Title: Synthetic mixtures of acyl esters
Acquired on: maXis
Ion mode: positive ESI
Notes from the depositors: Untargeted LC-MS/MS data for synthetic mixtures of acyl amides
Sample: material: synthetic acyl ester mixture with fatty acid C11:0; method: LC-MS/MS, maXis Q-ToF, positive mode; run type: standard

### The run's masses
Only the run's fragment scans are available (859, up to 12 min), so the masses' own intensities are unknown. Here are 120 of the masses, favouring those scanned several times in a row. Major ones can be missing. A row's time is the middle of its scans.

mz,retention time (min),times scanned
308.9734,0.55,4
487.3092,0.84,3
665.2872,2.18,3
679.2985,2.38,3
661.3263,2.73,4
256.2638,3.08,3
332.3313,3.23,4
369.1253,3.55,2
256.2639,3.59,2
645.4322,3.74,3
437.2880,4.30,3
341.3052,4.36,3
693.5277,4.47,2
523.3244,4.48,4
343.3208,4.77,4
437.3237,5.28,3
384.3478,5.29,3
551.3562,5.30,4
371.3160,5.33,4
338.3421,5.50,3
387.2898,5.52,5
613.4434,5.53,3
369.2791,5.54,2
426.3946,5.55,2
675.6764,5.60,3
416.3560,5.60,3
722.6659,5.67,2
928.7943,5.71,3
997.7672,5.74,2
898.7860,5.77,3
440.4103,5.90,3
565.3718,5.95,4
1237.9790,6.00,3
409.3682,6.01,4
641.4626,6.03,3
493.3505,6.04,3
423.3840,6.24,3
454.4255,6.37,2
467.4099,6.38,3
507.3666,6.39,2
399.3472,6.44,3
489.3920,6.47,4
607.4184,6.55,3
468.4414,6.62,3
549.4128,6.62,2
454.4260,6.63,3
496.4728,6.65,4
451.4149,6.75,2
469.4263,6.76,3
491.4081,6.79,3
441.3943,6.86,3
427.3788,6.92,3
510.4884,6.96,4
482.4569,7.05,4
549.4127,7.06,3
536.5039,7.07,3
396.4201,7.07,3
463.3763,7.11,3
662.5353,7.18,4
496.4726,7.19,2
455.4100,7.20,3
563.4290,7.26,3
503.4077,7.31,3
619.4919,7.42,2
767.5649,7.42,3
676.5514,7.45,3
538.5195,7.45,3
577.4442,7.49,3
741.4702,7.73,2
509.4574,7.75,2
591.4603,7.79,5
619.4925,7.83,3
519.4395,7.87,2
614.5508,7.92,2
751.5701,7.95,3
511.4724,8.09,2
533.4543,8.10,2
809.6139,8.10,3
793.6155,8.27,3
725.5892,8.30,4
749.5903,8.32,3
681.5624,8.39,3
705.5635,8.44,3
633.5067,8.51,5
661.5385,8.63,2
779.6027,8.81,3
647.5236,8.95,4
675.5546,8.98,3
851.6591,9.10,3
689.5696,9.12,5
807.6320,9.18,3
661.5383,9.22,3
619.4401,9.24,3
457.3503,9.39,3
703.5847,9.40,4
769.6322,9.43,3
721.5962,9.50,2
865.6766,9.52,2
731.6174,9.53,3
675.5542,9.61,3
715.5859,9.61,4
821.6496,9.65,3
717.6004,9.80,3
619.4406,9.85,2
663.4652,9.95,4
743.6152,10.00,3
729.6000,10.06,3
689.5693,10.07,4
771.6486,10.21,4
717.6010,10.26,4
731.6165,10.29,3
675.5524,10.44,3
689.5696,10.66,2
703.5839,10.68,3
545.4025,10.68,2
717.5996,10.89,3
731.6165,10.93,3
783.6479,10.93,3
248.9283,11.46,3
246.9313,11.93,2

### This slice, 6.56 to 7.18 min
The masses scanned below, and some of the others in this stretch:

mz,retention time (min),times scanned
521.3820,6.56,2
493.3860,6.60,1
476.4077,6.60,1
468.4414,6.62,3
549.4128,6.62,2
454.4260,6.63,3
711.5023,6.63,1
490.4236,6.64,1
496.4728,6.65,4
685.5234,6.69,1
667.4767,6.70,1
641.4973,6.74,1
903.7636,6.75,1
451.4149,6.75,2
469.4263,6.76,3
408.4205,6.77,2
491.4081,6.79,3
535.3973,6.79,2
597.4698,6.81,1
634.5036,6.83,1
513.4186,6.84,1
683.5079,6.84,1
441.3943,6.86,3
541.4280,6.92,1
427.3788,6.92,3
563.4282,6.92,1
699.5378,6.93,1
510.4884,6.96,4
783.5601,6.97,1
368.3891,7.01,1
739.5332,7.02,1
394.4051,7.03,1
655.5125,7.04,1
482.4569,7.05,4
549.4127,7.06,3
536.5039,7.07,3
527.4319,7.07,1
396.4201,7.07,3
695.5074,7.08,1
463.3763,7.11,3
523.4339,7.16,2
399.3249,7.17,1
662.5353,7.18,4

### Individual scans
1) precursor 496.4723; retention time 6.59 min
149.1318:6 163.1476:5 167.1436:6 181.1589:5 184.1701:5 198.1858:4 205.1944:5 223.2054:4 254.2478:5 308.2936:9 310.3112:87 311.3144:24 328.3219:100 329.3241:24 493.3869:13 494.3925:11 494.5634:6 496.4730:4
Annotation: C31H62NO3+; most likely C31H61NO3 as [M+H]+. No structure assigned. Class: Fatty Acyls.
Annotated peaks: 496.4730: C31H62NO3+ (precursor); 328.3219: C20H42NO2+; 310.3112: C20H40NO+; 308.2936: C20H38NO+; 254.2478: C16H32NO+; 205.1944: C15H25+; 184.1701: C11H22NO+; 181.1589: C12H21O+; 167.1436: C11H19O+; 163.1476: C12H19+; 149.1318: C11H17+

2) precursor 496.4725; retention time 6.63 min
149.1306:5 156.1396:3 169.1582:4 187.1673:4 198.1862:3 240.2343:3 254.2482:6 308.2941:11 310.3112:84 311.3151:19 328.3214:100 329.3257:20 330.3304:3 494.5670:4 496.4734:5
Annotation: C31H62NO3+; most likely C31H61NO3 as [M+H]+. No structure assigned. Class: Fatty Acyls.
Annotated peaks: 496.4734: C31H62NO3+ (precursor); 328.3214: C20H42NO2+; 310.3112: C20H40NO+; 308.2941: C20H38NO+; 254.2482: C16H32NO+; 169.1582: C11H21O+

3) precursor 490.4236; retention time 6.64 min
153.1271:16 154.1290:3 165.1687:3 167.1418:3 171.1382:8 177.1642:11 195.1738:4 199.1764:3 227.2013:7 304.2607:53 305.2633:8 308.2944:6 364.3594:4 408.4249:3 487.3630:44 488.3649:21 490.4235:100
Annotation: C29H57NNaO3+; most likely C29H57NO3 as [M+Na]+. No structure assigned. Class: Fatty Acyls. Another ion of the same compound would help confirm this.
Annotated peaks: 490.4235: C29H57NNaO3+ (precursor); 308.2944: C20H38NO+; 304.2607: C18H35NNaO+; 227.2013: C14H27O2+; 195.1738: C13H23O+; 177.1642: C13H21+; 171.1382: C10H19O2+; 153.1271: C10H17O+

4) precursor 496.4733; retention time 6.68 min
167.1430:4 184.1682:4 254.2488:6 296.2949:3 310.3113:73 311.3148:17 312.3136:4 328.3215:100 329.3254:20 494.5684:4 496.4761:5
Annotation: C31H62NO3+; most likely C31H61NO3 as [M+H]+. No structure assigned. Class: Fatty Acyls.
Annotated peaks: 496.4761: C31H62NO3+ (precursor); 328.3215: C20H42NO2+; 310.3113: C20H40NO+; 254.2488: C16H32NO+; 167.1430: C11H19O+

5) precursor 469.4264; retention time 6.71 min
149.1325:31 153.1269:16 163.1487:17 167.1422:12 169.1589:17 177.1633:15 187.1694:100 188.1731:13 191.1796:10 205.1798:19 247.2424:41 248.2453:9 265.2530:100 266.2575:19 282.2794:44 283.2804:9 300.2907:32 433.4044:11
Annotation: C29H57O4+; most likely C29H56O4 as [M+H]+. No structure assigned. Class: Fatty Acyls.
Annotated peaks: 433.4044: C29H53O2+ (2 H2O lost); 265.2530: C18H33O+; 247.2424: C18H31+; 205.1798: C11H25O3+; 191.1796: C14H23+; 187.1694: C11H23O2+; 177.1633: C13H21+; 169.1589: C11H21O+; 167.1422: C11H19O+; 163.1487: C12H19+; 153.1269: C10H17O+; 149.1325: C11H17+
Chance of each structure for C29H56O4 [M+H]+: 0.21 12-undecanoyloxyoctadecanoic acid, CCCCCCCCCCC(=O)OC(CCCCCC)CCCCCCCCCCC(=O)O; 0.06 9-undecanoyloxyoctadecanoic acid, CCCCCCCCCCC(=O)OC(CCCCCCCCC)CCCCCCCC(=O)O; 0.03 3-heptadecanoyloxydodecanoic acid, CCCCCCCCCCCCCCCCC(=O)OC(CCCCCCCCC)CC(=O)O; 0.70 something else

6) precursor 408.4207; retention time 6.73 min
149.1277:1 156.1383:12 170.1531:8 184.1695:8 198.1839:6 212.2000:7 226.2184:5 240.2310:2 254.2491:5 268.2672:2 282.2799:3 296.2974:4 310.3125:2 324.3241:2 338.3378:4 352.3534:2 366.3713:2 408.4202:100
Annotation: [M+H]+ of C27H53NO; a weak lead is N-pentyldocos-11-enamide, CCCCCCCCCCC=CCCCCCCCCCC(=O)NCCCCC or something close to it. A better scan would help confirm this.
Annotated peaks: 408.4202: C27H54NO+ (precursor); 282.2799: C18H36NO+; 212.2000: C13H26NO+; 184.1695: C11H22NO+; 170.1531: C10H20NO+; 156.1383: C9H18NO+

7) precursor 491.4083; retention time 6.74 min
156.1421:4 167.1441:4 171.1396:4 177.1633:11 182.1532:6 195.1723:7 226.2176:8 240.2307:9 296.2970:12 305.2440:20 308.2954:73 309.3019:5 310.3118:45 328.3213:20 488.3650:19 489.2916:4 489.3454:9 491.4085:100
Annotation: Comes out with scan 5, and together they fit one molecule, C29H56O4, as [M+H]+ there and [M+Na]+ here. So this ion is probably C29H56NaO4+.

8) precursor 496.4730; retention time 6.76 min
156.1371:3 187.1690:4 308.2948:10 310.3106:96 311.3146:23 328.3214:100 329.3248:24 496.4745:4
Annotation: C31H62NO3+; most likely C31H61NO3 as [M+H]+. No structure assigned. Class: Fatty Acyls.
Annotated peaks: 496.4745: C31H62NO3+ (precursor); 328.3214: C20H42NO2+; 310.3106: C20H40NO+; 308.2948: C20H38NO+; 187.1690: C11H23O2+

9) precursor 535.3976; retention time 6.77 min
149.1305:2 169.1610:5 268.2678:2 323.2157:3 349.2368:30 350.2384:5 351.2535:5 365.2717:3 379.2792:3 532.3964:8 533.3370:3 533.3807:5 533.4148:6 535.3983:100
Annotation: Tentative composition C30H56NaO6+.

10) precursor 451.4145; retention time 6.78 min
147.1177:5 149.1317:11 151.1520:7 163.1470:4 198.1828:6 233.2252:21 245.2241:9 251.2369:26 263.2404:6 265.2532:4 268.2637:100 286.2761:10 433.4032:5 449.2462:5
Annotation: Tentative composition C29H55O3+. Another ion of the same compound would help confirm this. Some main peaks are unassigned, so the spectrum may be mixed.

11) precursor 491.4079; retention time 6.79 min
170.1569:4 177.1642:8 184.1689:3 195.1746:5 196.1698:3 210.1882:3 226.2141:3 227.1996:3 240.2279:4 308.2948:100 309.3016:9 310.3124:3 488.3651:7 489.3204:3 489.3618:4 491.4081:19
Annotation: Appears at about the same time as scan 5, and together they fit one molecule, C29H56O4, as [M+H]+ there and [M+Na]+ here. That would make the ion C29H56NaO4+.

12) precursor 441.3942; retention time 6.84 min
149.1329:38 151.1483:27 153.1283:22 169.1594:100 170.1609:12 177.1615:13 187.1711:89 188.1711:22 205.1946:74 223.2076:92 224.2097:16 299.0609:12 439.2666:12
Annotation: Composition C27H53O4+; not identified further. A better scan would help confirm this.

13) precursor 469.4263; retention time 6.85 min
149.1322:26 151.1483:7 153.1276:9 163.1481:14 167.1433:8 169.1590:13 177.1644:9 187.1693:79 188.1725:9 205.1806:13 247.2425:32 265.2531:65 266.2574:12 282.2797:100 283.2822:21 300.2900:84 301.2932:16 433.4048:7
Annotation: Composition C29H57O4+; not identified further. Class: Fatty Acyls.
Annotated peaks: 433.4048: C29H53O2+ (2 H2O lost); 265.2531: C18H33O+; 247.2425: C18H31+; 205.1806: C11H25O3+; 187.1693: C11H23O2+; 177.1644: C13H21+; 169.1590: C11H21O+; 167.1433: C11H19O+; 163.1481: C12H19+; 153.1276: C10H17O+; 151.1483: C11H19+; 149.1322: C11H17+

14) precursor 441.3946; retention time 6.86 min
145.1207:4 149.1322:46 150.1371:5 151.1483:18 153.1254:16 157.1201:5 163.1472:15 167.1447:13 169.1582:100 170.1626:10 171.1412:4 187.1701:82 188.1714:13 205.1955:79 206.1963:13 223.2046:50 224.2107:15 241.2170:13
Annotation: [M+H]+ of C27H52O4; a weak lead is 3-hydroxy palmitic acid-C11:0, CCCCCCCCCCCCCC(CC(=O)O)OC(=O)CCCCCCCCCC or something close to it. Class: Fatty Acyls.
Annotated peaks: 241.2170: C15H29O2+; 205.1955: C15H25+; 187.1701: C11H23O2+; 169.1582: C11H21O+; 163.1472: C12H19+; 151.1483: C11H19+; 149.1322: C11H17+

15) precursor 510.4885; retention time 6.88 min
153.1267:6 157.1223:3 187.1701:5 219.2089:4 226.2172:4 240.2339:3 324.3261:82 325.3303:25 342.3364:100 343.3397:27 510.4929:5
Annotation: Composition C32H64NO3+; not identified further.
Annotated peaks: 510.4929: C32H64NO3+ (precursor); 342.3364: C21H44NO2+; 324.3261: C21H42NO+; 187.1701: C11H23O2+; 153.1267: C10H17O+

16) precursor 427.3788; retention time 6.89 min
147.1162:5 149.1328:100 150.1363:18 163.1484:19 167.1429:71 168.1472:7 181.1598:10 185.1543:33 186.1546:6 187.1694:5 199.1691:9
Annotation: C26H51O4+; most likely C26H50O4 as [M+H]+. No structure assigned. Class: Fatty Acyls.
Annotated peaks: 199.1691: C12H23O2+; 187.1694: C11H23O2+; 185.1543: C11H21O2+; 167.1429: C11H19O+; 163.1484: C12H19+; 149.1328: C11H17+; 147.1162: C11H15+
Chance of each structure for C26H50O4 [M+H]+: 0.19 3-tetradecanoyloxydodecanoic acid, CCCCCCCCCCCCCC(=O)OC(CCCCCCCCC)CC(=O)O; 0.09 3-pentadecanoyloxyundecanoic acid, CCCCCCCCCCCCCCC(=O)OC(CCCCCCCC)CC(=O)O; 0.05 CCCCCCCCCCCCC(CC(=O)O)OC(=O)CCCCCCCCCC (in silico); 0.67 something else

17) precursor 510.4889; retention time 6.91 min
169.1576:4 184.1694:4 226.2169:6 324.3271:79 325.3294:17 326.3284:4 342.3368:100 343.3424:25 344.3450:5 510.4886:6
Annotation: Composition C32H64NO3+; not identified further.
Annotated peaks: 510.4886: C32H64NO3+ (precursor); 342.3368: C21H44NO2+; 324.3271: C21H42NO+; 226.2169: C14H28NO+

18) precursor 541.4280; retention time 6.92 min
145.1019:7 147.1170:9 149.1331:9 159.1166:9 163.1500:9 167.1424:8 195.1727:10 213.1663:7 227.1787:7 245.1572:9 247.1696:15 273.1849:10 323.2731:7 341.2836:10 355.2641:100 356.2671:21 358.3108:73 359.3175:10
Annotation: Fragments with one fitting formula: 159.1166 C12H15+, 149.1331 C11H17+, 147.1170 C11H15+. No formula scored well. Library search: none.

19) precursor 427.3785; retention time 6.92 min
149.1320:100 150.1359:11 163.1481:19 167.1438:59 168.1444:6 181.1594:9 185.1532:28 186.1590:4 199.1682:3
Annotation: C26H51O4+; most likely C26H50O4 as [M+H]+. No structure assigned. Class: Fatty Acyls.
Annotated peaks: 185.1532: C11H21O2+; 181.1594: C12H21O+; 167.1438: C11H19O+; 163.1481: C12H19+; 149.1320: C11H17+
Chance of each structure for C26H50O4 [M+H]+: 0.19 3-tetradecanoyloxydodecanoic acid, CCCCCCCCCCCCCC(=O)OC(CCCCCCCCC)CC(=O)O; 0.09 3-pentadecanoyloxyundecanoic acid, CCCCCCCCCCCCCCC(=O)OC(CCCCCCCC)CC(=O)O; 0.05 CCCCCCCCCCCCC(CC(=O)O)OC(=O)CCCCCCCCCC (in silico); 0.67 something else

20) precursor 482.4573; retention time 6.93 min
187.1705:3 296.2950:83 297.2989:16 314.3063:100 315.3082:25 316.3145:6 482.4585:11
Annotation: C30H60NO3+; most likely C30H59NO3 as [M+H]+. No structure assigned. Class: Fatty Acyls.
Annotated peaks: 482.4585: C30H60NO3+ (precursor); 314.3063: C19H40NO2+; 296.2950: C19H38NO+

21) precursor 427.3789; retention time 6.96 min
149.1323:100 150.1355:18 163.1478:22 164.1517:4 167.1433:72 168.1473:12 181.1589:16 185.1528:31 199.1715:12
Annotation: C26H51O4+; most likely C26H50O4 as [M+H]+. No structure assigned. Class: Fatty Acyls.
Annotated peaks: 185.1528: C11H21O2+; 181.1589: C12H21O+; 167.1433: C11H19O+; 163.1478: C12H19+; 149.1323: C11H17+
Chance of each structure for C26H50O4 [M+H]+: 0.19 3-tetradecanoyloxydodecanoic acid, CCCCCCCCCCCCCC(=O)OC(CCCCCCCCC)CC(=O)O; 0.09 3-pentadecanoyloxyundecanoic acid, CCCCCCCCCCCCCCC(=O)OC(CCCCCCCC)CC(=O)O; 0.05 CCCCCCCCCCCCC(CC(=O)O)OC(=O)CCCCCCCCCC (in silico); 0.67 something else

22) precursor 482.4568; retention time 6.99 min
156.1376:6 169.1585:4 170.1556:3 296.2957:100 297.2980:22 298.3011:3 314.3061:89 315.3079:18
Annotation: C30H60NO3+; most likely C30H59NO3 as [M+H]+. No structure assigned. Class: Fatty Acyls.
Annotated peaks: 314.3061: C19H40NO2+; 296.2957: C19H38NO+; 156.1376: C9H18NO+

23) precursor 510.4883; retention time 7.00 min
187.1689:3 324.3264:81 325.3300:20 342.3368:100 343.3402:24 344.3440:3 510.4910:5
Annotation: Composition C32H64NO3+; not identified further.
Annotated peaks: 510.4910: C32H64NO3+ (precursor); 342.3368: C21H44NO2+; 324.3264: C21H42NO+

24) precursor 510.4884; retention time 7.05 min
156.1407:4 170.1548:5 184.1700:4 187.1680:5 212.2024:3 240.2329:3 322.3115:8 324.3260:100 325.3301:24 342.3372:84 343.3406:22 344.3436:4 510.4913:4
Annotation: Composition C32H64NO3+; not identified further.
Annotated peaks: 510.4913: C32H64NO3+ (precursor); 342.3372: C21H44NO2+; 324.3260: C21H42NO+; 322.3115: C21H40NO+; 184.1700: C11H22NO+; 170.1548: C10H20NO+

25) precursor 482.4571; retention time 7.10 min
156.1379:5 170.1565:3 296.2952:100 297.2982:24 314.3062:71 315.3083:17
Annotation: C30H60NO3+; most likely C30H59NO3 as [M+H]+. No structure assigned. Class: Fatty Acyls.
Annotated peaks: 314.3062: C19H40NO2+; 296.2952: C19H38NO+; 156.1379: C9H18NO+

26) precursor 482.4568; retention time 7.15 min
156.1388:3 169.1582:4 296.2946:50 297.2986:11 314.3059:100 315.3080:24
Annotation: C30H60NO3+; most likely C30H59NO3 as [M+H]+. No structure assigned. Class: Fatty Acyls.
Annotated peaks: 314.3059: C19H40NO2+; 296.2946: C19H38NO+

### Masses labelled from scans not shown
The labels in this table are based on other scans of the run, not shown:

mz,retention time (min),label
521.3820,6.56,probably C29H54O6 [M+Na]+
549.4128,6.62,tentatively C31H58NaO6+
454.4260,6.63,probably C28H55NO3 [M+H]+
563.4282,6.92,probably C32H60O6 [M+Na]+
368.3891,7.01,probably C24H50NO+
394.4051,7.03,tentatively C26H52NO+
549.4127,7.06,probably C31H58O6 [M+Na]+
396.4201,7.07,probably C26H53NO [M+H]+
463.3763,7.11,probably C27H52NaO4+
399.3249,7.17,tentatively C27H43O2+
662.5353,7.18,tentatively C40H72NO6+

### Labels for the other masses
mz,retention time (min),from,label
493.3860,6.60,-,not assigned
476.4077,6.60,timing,probably [M+Na]+ of the molecule that gives 454.4260 (C28H55NO3)
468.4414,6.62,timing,probably [M+H]+ of the molecule that gives 490.4236 (C29H57NO3)
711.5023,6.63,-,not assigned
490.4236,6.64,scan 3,probably C29H57NO3 [M+Na]+
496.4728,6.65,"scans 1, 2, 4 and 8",probably C31H61NO3 [M+H]+
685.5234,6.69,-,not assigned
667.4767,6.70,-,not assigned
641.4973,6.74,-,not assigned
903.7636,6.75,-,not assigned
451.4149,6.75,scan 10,tentatively C29H55O3+ (the spectrum may be mixed)
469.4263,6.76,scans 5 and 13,probably C29H56O4 [M+H]+
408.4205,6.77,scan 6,"tentatively N-pentyldocos-11-enamide or an isomer, C27H53NO [M+H]+, usually a lab contaminant"
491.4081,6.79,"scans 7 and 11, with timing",probably [M+Na]+ of the molecule that gives 469.4263 (C29H56O4)
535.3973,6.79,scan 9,tentatively C30H56NaO6+
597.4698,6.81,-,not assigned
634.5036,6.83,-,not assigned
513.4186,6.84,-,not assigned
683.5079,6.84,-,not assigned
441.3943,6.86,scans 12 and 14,"tentatively 3-hydroxy palmitic acid-C11:0 or an isomer, C27H52O4 [M+H]+"
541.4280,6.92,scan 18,not assigned
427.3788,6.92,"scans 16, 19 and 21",probably C26H50O4 [M+H]+
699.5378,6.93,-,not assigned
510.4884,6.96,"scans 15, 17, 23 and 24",C32H64NO3+
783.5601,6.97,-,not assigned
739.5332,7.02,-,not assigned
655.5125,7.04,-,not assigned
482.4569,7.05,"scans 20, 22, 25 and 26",probably C30H59NO3 [M+H]+
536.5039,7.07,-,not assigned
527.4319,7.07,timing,probably [M+H]+ of the molecule that gives 549.4127 (C31H58O6)
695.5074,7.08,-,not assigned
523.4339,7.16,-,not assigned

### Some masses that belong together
- At 6.63 min, 2 masses probably come from one molecule, C28H55NO3: 454.4260 [M+H]+ and 476.4077 [M+Na]+.
- At 6.64 min, 2 masses probably come from one molecule, C29H57NO3: 490.4236 [M+Na]+ and 468.4414 [M+H]+.
- At 6.76 min, 2 masses probably come from one molecule, C29H56O4: 469.4263 [M+H]+ and 491.4081 [M+Na]+.
- At 7.06 min, 2 masses probably come from one molecule, C31H58O6: 549.4127 [M+Na]+ and 527.4319 [M+H]+.